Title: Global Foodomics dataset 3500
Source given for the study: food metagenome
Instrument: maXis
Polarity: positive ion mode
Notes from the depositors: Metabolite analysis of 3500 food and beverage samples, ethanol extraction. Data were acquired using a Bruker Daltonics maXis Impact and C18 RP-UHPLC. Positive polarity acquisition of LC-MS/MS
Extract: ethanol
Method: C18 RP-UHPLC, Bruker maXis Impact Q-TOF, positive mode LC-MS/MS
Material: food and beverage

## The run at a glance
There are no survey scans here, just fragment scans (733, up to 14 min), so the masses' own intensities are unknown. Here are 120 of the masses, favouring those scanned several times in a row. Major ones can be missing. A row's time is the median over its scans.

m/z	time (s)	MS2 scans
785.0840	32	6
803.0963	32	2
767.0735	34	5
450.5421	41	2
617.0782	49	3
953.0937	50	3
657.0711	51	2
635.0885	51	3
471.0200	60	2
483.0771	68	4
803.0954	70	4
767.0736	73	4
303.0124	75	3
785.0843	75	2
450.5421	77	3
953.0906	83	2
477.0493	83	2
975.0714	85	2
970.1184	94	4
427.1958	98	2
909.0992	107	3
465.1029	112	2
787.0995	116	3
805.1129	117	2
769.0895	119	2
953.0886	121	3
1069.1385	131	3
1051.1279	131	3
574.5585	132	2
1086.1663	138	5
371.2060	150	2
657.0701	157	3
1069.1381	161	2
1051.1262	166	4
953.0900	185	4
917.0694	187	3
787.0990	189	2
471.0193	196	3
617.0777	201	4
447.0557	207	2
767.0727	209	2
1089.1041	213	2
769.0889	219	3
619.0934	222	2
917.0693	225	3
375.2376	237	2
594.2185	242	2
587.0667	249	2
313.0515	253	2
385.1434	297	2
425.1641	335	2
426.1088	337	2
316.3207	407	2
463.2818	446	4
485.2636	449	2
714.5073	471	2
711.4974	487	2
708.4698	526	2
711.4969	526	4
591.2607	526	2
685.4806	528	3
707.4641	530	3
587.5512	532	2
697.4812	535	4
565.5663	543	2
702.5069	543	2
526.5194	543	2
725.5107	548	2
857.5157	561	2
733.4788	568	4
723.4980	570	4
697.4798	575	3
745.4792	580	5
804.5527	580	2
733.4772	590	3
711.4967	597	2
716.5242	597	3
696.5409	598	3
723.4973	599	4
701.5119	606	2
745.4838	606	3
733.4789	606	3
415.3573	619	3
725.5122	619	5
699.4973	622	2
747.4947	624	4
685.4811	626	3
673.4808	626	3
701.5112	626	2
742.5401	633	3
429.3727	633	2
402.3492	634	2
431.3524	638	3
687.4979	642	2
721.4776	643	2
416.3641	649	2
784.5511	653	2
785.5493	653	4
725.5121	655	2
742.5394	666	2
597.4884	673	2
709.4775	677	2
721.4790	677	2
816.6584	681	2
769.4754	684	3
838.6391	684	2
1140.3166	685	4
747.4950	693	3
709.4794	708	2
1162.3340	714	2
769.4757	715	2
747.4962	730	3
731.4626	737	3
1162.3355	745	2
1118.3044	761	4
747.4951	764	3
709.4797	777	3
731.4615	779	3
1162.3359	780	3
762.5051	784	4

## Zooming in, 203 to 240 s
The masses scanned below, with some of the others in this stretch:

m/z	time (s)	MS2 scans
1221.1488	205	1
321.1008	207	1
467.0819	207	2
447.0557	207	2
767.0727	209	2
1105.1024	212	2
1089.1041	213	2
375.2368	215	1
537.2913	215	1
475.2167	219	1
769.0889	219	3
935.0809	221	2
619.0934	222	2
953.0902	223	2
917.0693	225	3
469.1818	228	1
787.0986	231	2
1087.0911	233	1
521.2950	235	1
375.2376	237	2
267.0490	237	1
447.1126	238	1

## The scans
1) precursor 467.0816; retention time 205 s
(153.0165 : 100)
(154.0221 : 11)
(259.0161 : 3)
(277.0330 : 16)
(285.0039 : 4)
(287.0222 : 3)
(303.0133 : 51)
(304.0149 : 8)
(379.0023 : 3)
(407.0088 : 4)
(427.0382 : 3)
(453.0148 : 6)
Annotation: Tentative composition C20H19O13+. Estimated probability 0.79.
Peak assignments:
- 153.0165 = C7H5O4+
- 277.0330 = C13H9O7+ (C7H10O6 lost)

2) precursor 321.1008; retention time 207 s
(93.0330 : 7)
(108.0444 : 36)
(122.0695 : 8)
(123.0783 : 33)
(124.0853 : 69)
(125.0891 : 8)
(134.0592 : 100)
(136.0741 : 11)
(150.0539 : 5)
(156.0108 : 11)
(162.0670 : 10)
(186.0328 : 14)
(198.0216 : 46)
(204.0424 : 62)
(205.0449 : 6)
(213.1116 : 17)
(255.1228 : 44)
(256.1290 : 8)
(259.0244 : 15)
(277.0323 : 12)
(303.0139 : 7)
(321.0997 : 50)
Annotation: Level 2: N4-Acetylsulfamethazine | C14H16N4O3S | [M+H]+ | CC(=O)Nc1ccc(S(=O)(=O)Nc2nc(C)cc(C)n2)cc1. Belongs to Benzenoids / Benzene and substituted derivatives.
Peak assignments:
- 122.0695 = C6H8N3+ from *Nc1nc(C)cc(C)n1
- 123.0783 = C6H9N3+•
- 124.0853 = C6H10N3+ from *Nc1nc(C)cc(C)n1
- 134.0592 = C8H8NO+ from *c1ccc(NC(C)=O)cc1
- 136.0741 = C8H10NO+ from *c1ccc(NC(C)=O)cc1
- 150.0539 = C8H8NO2+ (C6H9N3OS lost)
- 156.0108 = C6H6NO2S+ (C8H11N3O lost)
- 162.0670 = C10H10O2+•
- 186.0328 = C6H8N3O2S+ from *S(=O)(=O)Nc1nc(C)cc(C)n1
- 198.0216 = C8H8NO3S+ from *S(=O)(=O)c1ccc(NC(C)=O)cc1
- 204.0424 = C6H10N3O3S+ (C8H7N lost)
- 213.1116 = C12H13N4+ (C2H4O3S lost)
- 255.1228 = C14H15N4O+ (H2O2S lost)
- 321.0997 = C14H17N4O3S+ (precursor)

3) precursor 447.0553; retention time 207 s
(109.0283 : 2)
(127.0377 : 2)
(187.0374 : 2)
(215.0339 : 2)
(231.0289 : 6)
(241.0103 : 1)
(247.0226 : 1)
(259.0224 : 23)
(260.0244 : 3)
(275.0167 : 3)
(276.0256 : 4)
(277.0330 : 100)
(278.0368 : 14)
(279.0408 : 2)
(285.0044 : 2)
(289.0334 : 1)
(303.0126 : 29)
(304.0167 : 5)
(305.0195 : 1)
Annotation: Ion formula C20H15O12+; adduct and structure open. Estimated probability 0.91. Class: Tannins.
Peak assignments:
- 231.0289 = C12H7O5+
- 259.0224 = C13H7O6+ (C7H8O6 lost)
- 277.0330 = C13H9O7+ (C7H6O5 lost)

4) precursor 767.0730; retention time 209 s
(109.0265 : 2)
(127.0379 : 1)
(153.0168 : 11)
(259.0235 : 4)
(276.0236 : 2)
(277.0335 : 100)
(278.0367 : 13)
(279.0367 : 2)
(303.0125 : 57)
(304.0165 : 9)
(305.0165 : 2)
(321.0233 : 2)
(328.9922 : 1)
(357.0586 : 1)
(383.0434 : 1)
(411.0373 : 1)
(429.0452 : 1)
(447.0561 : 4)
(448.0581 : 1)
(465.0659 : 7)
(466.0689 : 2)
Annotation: Tentative composition C34H23O21+. Estimated probability 0.64. Class: Tannins.
Structure candidates for C34H24O22 [M+H-H2O]+, most likely first:
- 0.25 Pedunculagin, O=C1OCC2OC(O)C3OC(=O)c4cc(O)c(O)c(O)c4-c4c(cc(O)c(O)c4O)C(=O)OC3C2OC(=O)c2cc(O)c(O)c(O)c2-c2c1cc(O)c(O)c2O
- 0.75 other
Peak assignments:
- 153.0168 = C7H5O4+
- 277.0335 = C13H9O7+

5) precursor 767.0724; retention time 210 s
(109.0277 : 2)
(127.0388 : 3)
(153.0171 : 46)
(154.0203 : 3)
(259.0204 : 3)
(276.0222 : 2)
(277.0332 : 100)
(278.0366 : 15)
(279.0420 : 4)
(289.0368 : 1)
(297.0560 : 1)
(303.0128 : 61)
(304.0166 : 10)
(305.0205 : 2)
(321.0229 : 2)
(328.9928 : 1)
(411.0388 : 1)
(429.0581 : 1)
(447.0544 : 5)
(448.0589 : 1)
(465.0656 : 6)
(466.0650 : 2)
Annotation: Tentative composition C34H23O21+. Estimated probability 0.64. Class: Tannins.
Structure candidates for C34H24O22 [M+H-H2O]+, most likely first:
- 0.25 Pedunculagin, O=C1OCC2OC(O)C3OC(=O)c4cc(O)c(O)c(O)c4-c4c(cc(O)c(O)c4O)C(=O)OC3C2OC(=O)c2cc(O)c(O)c(O)c2-c2c1cc(O)c(O)c2O
- 0.75 other
Peak assignments:
- 153.0171 = C7H5O4+
- 277.0332 = C13H9O7+
- 447.0544 = C20H15O12+

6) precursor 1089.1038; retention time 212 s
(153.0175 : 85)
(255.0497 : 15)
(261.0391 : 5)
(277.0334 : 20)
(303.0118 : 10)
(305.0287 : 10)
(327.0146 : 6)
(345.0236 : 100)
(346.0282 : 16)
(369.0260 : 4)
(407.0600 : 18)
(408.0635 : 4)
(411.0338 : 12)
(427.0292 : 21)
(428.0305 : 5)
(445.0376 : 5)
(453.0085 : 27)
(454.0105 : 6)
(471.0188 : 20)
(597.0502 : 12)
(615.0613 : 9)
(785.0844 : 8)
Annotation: Likely formula C48H32O30 ([M+H]+, ion C48H33O30+). Estimated probability 0.77. Class: Tannins.
Peak assignments:
- 153.0175 = C7H5O4+
- 255.0497 = C11H11O7+
- 261.0391 = C13H9O6+
- 277.0334 = C13H9O7+
- 305.0287 = C14H9O8+
- 345.0236 = C16H9O9+
- 369.0260 = C11H13O14+
- 407.0600 = C18H15O11+
- 411.0338 = C20H11O10+
- 427.0292 = C20H11O11+
- 445.0376 = C20H13O12+
- 471.0188 = C21H11O13+

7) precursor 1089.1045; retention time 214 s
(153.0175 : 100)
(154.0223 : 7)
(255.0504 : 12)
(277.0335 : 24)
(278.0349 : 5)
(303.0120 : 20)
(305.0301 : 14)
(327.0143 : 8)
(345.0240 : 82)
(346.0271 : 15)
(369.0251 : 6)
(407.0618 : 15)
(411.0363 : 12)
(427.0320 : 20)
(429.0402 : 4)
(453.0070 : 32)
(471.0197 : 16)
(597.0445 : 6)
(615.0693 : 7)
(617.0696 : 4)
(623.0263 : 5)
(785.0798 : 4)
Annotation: Likely formula C48H32O30 ([M+H]+, ion C48H33O30+). Estimated probability 0.77. Class: Tannins.
Peak assignments:
- 153.0175 = C7H5O4+
- 255.0504 = C11H11O7+
- 277.0335 = C13H9O7+
- 345.0240 = C16H9O9+
- 411.0363 = C13H15O15+
- 427.0320 = C13H15O16+

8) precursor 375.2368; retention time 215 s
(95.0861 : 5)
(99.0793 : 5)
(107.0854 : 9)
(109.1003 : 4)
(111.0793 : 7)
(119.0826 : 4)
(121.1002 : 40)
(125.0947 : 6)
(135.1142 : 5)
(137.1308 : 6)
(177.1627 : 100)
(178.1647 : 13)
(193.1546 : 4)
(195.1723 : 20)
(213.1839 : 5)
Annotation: [M+H]+ of C19H34O7; a weak lead is Tsangane L 3-glucoside, CC1=C(CCC(C)O)C(C)(C)CC(OC2OC(CO)C(O)C(O)C2O)C1 or something close to it. Estimated probability 0.65. Class: Prenol lipids.
Structure candidates for C19H34O7 [M+H]+, most likely first:
- 0.34 Tsangane L 3-glucoside, CC1=C(CCC(C)O)C(C)(C)CC(OC2OC(CO)C(O)C(O)C2O)C1
- 0.12 CC1=C(CCC(C)OC2OC(CO)C(O)C(O)C2O)C(C)(C)CC(O)C1
- 0.54 other
Peak assignments:
- 95.0861 = C7H11+
- 99.0793 = C6H11O+
- 107.0854 = C8H11+
- 111.0793 = C7H11O+
- 121.1002 = C9H13+
- 125.0947 = C8H13O+
- 137.1308 = C10H17+
- 177.1627 = C13H21+ (C6H14O7 lost)
- 195.1723 = C13H23O+ (C6H12O6 lost)
- 213.1839 = C13H25O2+ (C6H10O5 lost)

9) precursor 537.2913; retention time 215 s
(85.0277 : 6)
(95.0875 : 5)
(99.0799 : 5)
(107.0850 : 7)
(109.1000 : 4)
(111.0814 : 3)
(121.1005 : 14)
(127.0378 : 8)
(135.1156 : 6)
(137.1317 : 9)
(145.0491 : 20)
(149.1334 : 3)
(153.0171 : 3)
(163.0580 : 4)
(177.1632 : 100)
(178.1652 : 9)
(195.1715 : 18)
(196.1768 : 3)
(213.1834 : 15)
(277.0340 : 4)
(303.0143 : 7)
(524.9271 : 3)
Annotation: Ion formula C25H45O12+; adduct and structure open. Estimated probability 0.99.
Peak assignments:
- 85.0277 = C4H5O2+
- 99.0799 = C6H11O+
- 107.0850 = C8H11+
- 109.1000 = C8H13+
- 121.1005 = C9H13+
- 127.0378 = C6H7O3+
- 135.1156 = C10H15+
- 137.1317 = C10H17+
- 145.0491 = C6H9O4+
- 177.1632 = C13H21+
- 213.1834 = C13H25O2+

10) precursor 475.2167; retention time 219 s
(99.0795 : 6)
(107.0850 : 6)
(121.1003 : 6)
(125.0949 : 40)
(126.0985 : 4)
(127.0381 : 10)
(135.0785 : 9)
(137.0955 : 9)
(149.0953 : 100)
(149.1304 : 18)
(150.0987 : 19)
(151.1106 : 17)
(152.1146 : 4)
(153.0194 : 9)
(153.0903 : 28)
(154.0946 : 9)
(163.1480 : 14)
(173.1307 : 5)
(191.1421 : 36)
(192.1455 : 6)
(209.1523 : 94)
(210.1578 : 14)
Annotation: Ion formula C22H35O11+; adduct and structure open. Estimated probability 0.98.
Peak assignments:
- 99.0795 = C6H11O+
- 107.0850 = C8H11+
- 121.1003 = C9H13+
- 125.0949 = C8H13O+
- 127.0381 = C6H7O3+
- 137.0955 = C9H13O+
- 149.0953 = C10H13O+
- 151.1106 = C10H15O+
- 153.0903 = C9H13O2+
- 163.1480 = C12H19+
- 173.1307 = C13H17+
- 191.1421 = C13H19O+
- 209.1523 = C13H21O2+

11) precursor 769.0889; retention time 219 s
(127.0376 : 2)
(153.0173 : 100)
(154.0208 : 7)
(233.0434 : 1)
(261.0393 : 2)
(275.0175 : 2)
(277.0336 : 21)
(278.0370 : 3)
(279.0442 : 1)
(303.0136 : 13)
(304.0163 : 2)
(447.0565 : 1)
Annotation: Ion formula C34H25O21+; adduct and structure open. Estimated probability 0.98. Class: Tannins.
Peak assignments:
- 153.0173 = C7H5O4+
- 277.0336 = C13H9O7+

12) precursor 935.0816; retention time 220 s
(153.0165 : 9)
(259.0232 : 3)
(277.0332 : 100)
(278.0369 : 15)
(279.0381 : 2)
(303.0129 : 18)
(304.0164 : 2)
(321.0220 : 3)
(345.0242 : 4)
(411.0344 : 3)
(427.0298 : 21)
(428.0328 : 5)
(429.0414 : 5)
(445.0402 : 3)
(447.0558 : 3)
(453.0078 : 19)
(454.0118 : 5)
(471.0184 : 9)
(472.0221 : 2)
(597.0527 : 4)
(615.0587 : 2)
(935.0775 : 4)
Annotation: [M+H]+ of C41H26O26; a weak lead is O=C1Oc2cc3c(c(O)c2O)-c2c(cc(O)c(O)c2O)C(=O)OC2C(O)OC4COC(=O)c5cc(c(O)c(O)c5-c5c(cc(O)c(O)c5O)C(=O)OC4C2OC3=O)Oc2c1cc(O)c(O)c2O or something close to it. Estimated probability 0.50. Class: Tannins.
Peak assignments:
- 153.0165 = C7H5O4+
- 277.0332 = C13H9O7+
- 345.0242 = C16H9O9+
- 427.0298 = C20H11O11+
- 429.0414 = C20H13O11+
- 471.0184 = C21H11O13+
- 935.0775 = C41H27O26+ (precursor)

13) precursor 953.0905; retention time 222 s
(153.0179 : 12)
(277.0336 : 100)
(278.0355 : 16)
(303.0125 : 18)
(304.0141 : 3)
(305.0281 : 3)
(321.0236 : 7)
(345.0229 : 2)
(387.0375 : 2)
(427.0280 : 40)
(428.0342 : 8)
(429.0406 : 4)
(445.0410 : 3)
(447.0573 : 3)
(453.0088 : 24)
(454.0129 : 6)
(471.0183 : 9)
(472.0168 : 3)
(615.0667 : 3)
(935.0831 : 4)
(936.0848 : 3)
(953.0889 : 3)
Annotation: [M+H]+ of C41H28O27; a weak lead is O=C(O)c1cc(O)c(O)c(O)c1Oc1cc2c(c(O)c1O)-c1c(cc(O)c(O)c1O)C(=O)OCC1OC(O)C3OC(=O)c4cc(O)c(O)c(O)c4-c4c(cc(O)c(O)c4O)C(=O)OC3C1OC2=O or something close to it. Estimated probability 0.52. Class: Tannins.
Peak assignments:
- 153.0179 = C7H5O4+
- 277.0336 = C13H9O7+
- 321.0236 = C14H9O9+
- 427.0280 = C20H11O11+
- 471.0183 = C21H11O13+
- 953.0889 = C41H29O27+ (precursor)

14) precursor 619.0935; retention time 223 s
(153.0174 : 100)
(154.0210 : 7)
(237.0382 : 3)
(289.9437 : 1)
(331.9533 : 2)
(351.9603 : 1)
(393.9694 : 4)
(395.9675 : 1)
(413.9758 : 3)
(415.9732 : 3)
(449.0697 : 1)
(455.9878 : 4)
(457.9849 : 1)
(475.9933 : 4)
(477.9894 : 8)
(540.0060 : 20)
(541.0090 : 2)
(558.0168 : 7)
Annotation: Reads as inorganic or metal-containing ion. A better scan would help confirm this. Estimated probability 0.78.

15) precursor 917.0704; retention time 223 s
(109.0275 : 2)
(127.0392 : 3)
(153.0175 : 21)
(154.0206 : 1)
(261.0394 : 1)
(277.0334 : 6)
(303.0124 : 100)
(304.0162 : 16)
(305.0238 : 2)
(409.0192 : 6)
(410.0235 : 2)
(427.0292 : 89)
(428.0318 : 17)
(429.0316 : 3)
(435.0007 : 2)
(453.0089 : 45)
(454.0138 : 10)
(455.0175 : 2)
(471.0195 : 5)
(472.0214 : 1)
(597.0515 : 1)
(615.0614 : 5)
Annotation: Comes out with scan 13, and the two masses fit one molecule, C41H28O27, as [M+H]+ there and [M+H-2H2O]+ here. So this ion is probably C41H25O25+.
Structure candidates for C41H26O26 [M+H-H2O]+, most likely first:
- 0.07 Alnusiin, O=C1OCC2OC(O)C3OC(=O)c4cc(O)c(O)c(O)c4-c4c(cc(O)c(O)c4O)C(=O)OC3C2OC(=O)c2cc(O)c(O)c3oc(=O)c4cc(O)c(c(O)c4c23)Oc2c1cc(O)c(O)c2O
- 0.04 O=C1Oc2cc3c(c(O)c2O)-c2c(cc(O)c(O)c2O)C(=O)OC2C(O)OC4COC(=O)c5cc(c(O)c(O)c5-c5c(cc(O)c(O)c5O)C(=O)OC4C2OC3=O)Oc2c1cc(O)c(O)c2O
- 0.89 other
Peak assignments:
- 153.0175 = C7H5O4+
- 277.0334 = C13H9O7+
- 427.0292 = C20H11O11+

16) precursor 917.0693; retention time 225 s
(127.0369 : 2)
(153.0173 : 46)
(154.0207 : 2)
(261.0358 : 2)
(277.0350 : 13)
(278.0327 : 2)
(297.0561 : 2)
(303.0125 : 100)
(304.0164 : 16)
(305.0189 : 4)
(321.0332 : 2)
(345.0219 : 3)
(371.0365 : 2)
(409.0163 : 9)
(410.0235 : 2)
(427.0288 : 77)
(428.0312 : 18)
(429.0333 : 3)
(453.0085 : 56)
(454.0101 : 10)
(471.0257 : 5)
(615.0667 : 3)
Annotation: Appears at about the same time as scan 13, and together they fit one molecule, C41H28O27, as [M+H]+ there and [M+H-2H2O]+ here. That would make the ion C41H25O25+.
Structure candidates for C41H26O26 [M+H-H2O]+, most likely first:
- 0.07 Alnusiin, O=C1OCC2OC(O)C3OC(=O)c4cc(O)c(O)c(O)c4-c4c(cc(O)c(O)c4O)C(=O)OC3C2OC(=O)c2cc(O)c(O)c3oc(=O)c4cc(O)c(c(O)c4c23)Oc2c1cc(O)c(O)c2O
- 0.04 O=C1Oc2cc3c(c(O)c2O)-c2c(cc(O)c(O)c2O)C(=O)OC2C(O)OC4COC(=O)c5cc(c(O)c(O)c5-c5c(cc(O)c(O)c5O)C(=O)OC4C2OC3=O)Oc2c1cc(O)c(O)c2O
- 0.89 other
Peak assignments:
- 153.0173 = C7H5O4+
- 427.0288 = C20H11O11+

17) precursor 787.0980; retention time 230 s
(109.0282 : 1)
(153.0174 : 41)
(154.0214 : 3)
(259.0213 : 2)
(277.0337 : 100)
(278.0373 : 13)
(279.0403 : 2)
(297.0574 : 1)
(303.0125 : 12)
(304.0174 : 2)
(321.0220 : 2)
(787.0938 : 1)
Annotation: Likely formula C34H26O22 ([M+H]+, ion C34H27O22+). Estimated probability 0.97.
Structure candidates for C34H26O22 [M+H]+, most likely first:
- 0.11 Tellimagrandin I, O=C(OC1C(O)OC2COC(=O)c3cc(O)c(O)c(O)c3-c3c(cc(O)c(O)c3O)C(=O)OC2C1OC(=O)c1cc(O)c(O)c(O)c1)c1cc(O)c(O)c(O)c1
- 0.04 O=C(OCC1OC(OC(=O)c2cc(O)c(O)c(O)c2)C(O)C2OC(=O)c3cc(O)c(O)c(O)c3-c3c(cc(O)c(O)c3O)C(=O)OC12)c1cc(O)c(O)c(O)c1
- 0.85 other
Peak assignments:
- 153.0174 = C7H5O4+
- 277.0337 = C13H9O7+
- 787.0938 = C34H27O22+ (precursor)

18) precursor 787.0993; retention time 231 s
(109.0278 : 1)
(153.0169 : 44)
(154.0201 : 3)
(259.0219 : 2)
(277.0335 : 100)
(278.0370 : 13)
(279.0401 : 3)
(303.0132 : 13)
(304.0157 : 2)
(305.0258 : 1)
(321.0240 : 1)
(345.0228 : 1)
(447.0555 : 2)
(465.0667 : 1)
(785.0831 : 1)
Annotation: Likely formula C34H26O22 ([M+H]+, ion C34H27O22+). Estimated probability 0.97. Class: Tannins.
Structure candidates for C34H26O22 [M+H]+, most likely first:
- 0.11 Tellimagrandin I, O=C(OC1C(O)OC2COC(=O)c3cc(O)c(O)c(O)c3-c3c(cc(O)c(O)c3O)C(=O)OC2C1OC(=O)c1cc(O)c(O)c(O)c1)c1cc(O)c(O)c(O)c1
- 0.04 O=C(OCC1OC(OC(=O)c2cc(O)c(O)c(O)c2)C(O)C2OC(=O)c3cc(O)c(O)c(O)c3-c3c(cc(O)c(O)c3O)C(=O)OC12)c1cc(O)c(O)c(O)c1
- 0.85 other
Peak assignments:
- 153.0169 = C7H5O4+
- 277.0335 = C13H9O7+

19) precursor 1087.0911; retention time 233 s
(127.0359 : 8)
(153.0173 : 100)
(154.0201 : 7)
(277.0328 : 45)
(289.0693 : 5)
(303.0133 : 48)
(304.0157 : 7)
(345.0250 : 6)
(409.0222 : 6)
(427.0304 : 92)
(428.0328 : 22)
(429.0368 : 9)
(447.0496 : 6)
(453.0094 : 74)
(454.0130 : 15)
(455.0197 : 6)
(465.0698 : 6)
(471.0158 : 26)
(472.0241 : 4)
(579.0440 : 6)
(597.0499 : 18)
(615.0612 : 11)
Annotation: Likely formula C48H30O30 ([M+H]+, ion C48H31O30+). Estimated probability 0.77. Class: Tannins.
Peak assignments:
- 153.0173 = C7H5O4+
- 277.0328 = C13H9O7+
- 289.0693 = C15H13O6+
- 345.0250 = C16H9O9+
- 409.0222 = C13H13O15+
- 471.0158 = C21H11O13+

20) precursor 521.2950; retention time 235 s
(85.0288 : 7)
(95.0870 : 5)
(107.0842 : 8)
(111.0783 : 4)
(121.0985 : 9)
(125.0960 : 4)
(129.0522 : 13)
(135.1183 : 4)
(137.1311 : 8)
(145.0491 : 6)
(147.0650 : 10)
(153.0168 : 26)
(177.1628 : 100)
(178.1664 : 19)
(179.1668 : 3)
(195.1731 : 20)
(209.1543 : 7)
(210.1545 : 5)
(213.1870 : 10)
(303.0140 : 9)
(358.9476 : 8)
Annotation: Tentative composition C25H45O11+. Estimated probability 0.79.
Peak assignments:
- 85.0288 = C4H5O2+
- 107.0842 = C8H11+
- 125.0960 = C8H13O+
- 137.1311 = C10H17+
- 145.0491 = C6H9O4+
- 147.0650 = C6H11O4+
- 153.0168 = C7H5O4+
- 177.1628 = C13H21+
- 195.1731 = C13H23O+

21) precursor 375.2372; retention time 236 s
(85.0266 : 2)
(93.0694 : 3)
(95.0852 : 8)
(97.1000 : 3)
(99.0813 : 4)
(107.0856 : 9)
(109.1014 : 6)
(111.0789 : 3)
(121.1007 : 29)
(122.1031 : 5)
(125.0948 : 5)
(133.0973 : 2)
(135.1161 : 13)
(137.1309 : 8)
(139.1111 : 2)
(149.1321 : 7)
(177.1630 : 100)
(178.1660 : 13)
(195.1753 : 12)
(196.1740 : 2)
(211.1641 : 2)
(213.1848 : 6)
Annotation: [M+H]+ of C19H34O7; a weak lead is Tsangane L 3-glucoside, CC1=C(CCC(C)O)C(C)(C)CC(OC2OC(CO)C(O)C(O)C2O)C1 or something close to it. Estimated probability 0.65. Class: Prenol lipids.
Structure candidates for C19H34O7 [M+H]+, most likely first:
- 0.34 Tsangane L 3-glucoside, CC1=C(CCC(C)O)C(C)(C)CC(OC2OC(CO)C(O)C(O)C2O)C1
- 0.12 CC1=C(CCC(C)OC2OC(CO)C(O)C(O)C2O)C(C)(C)CC(O)C1
- 0.54 other
Peak assignments:
- 95.0852 = C7H11+
- 107.0856 = C8H11+
- 109.1014 = C8H13+
- 121.1007 = C9H13+
- 125.0948 = C8H13O+
- 135.1161 = C10H15+
- 137.1309 = C10H17+
- 149.1321 = C11H17+
- 177.1630 = C13H21+ (C6H14O7 lost)
- 213.1848 = C13H25O2+ (C6H10O5 lost)

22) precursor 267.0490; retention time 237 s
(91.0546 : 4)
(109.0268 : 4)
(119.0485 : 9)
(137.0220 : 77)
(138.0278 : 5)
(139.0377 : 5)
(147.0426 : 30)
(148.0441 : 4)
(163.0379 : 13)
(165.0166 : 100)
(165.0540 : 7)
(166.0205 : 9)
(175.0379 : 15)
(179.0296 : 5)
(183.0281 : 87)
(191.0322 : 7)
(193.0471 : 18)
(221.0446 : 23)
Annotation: Likely formula C12H10O7 ([M+H]+, ion C12H11O7+). Estimated probability 0.87.
Peak assignments:
- 91.0546 = C7H7+ (C5H4O7 lost)
- 119.0485 = C8H7O+ (C4H4O6 lost)
- 137.0220 = C7H5O3+ (C5H6O4 lost)
- 139.0377 = C7H7O3+ (C5H4O4 lost)
- 147.0426 = C9H7O2+ (C3H4O5 lost)
- 163.0379 = C9H7O3+ (C3H4O4 lost)
- 165.0166 = C8H5O4+ (C4H6O3 lost)
- 165.0540 = C9H9O3+ (C3H2O4 lost)
- 175.0379 = C10H7O3+ (C2H4O4 lost)
- 183.0281 = C8H7O5+ (C4H4O2 lost)
- 191.0322 = C10H7O4+ (C2H4O3 lost)
- 193.0471 = C10H9O4+ (C2H2O3 lost)
- 221.0446 = C11H9O5+ (CH2O2 lost)

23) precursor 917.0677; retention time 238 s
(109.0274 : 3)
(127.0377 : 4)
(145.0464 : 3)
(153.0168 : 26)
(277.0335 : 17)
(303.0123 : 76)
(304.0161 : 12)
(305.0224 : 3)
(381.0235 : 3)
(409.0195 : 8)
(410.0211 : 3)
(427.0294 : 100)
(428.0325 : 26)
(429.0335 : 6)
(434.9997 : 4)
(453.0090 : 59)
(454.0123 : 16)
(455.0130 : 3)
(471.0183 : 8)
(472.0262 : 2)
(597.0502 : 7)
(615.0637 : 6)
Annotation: This mass peaks at the same time as that of scan 13, and the two masses fit one molecule, C41H28O27, as [M+H]+ there and [M+H-2H2O]+ here. That would make the ion C41H25O25+.
Structure candidates for C41H26O26 [M+H-H2O]+, most likely first:
- 0.07 Alnusiin, O=C1OCC2OC(O)C3OC(=O)c4cc(O)c(O)c(O)c4-c4c(cc(O)c(O)c4O)C(=O)OC3C2OC(=O)c2cc(O)c(O)c3oc(=O)c4cc(O)c(c(O)c4c23)Oc2c1cc(O)c(O)c2O
- 0.04 O=C1Oc2cc3c(c(O)c2O)-c2c(cc(O)c(O)c2O)C(=O)OC2C(O)OC4COC(=O)c5cc(c(O)c(O)c5-c5c(cc(O)c(O)c5O)C(=O)OC4C2OC3=O)Oc2c1cc(O)c(O)c2O
- 0.89 other
Peak assignments:
- 153.0168 = C7H5O4+
- 277.0335 = C13H9O7+
- 427.0294 = C20H11O11+
- 471.0183 = C21H11O13+

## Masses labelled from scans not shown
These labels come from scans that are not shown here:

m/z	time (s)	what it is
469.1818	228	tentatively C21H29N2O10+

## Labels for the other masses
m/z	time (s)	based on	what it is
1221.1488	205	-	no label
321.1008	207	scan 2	putatively N4-Acetylsulfamethazine, C14H16N4O3S [M+H]+
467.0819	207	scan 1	tentatively C20H19O13+
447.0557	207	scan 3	C20H15O12+
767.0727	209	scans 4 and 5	tentatively C34H23O21+
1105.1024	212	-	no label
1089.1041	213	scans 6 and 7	probably C48H32O30 [M+H]+
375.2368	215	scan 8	tentatively Tsangane L 3-glucoside or an isomer, C19H34O7 [M+H]+
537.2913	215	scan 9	C25H45O12+
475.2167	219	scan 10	C22H35O11+
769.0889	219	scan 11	C34H25O21+
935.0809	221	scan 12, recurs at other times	tentatively O=C1Oc2cc3c(c(O)c2O)-c2c(cc(O)c(O)c2O)C(=O)OC2C(O)OC4COC(=O)c5cc(c(O)c(O)c5-c5c(cc(O)c(O)c5O)C(=O)OC4C2OC3=O)Oc2c1cc(O)c(O)c2O or an isomer, C41H26O26 [M+H]+ (perhaps background, or a peak's tail)
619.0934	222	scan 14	probably an inorganic or metal-containing ion
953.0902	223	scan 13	tentatively O=C(O)c1cc(O)c(O)c(O)c1Oc1cc2c(c(O)c1O)-c1c(cc(O)c(O)c1O)C(=O)OCC1OC(O)C3OC(=O)c4cc(O)c(O)c(O)c4-c4c(cc(O)c(O)c4O)C(=O)OC3C1OC2=O or an isomer, C41H28O27 [M+H]+
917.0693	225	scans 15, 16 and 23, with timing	probably [M+H-2H2O]+ of the molecule that gives 953.0902 (C41H28O27)
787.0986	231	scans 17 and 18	probably C34H26O22 [M+H]+
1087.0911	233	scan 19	probably C48H30O30 [M+H]+
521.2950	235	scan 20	tentatively C25H45O11+
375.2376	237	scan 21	tentatively Tsangane L 3-glucoside or an isomer, C19H34O7 [M+H]+
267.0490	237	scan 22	probably C12H10O7 [M+H]+
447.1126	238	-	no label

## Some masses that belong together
- At 223 s, 2 masses probably come from one molecule, tentatively O=C(O)c1cc(O)c(O)c(O)c1Oc1cc2c(c(O)c1O)-c1c(cc(O)c(O)c1O)C(=O)OCC1OC(O)C3OC(=O)c4cc(O)c(O)c(O)c4-c4c(cc(O)c(O)c4O)C(=O)OC3C1OC2=O or an isomer (C41H28O27): 953.0902 [M+H]+ and 917.0693 [M+H-2H2O]+.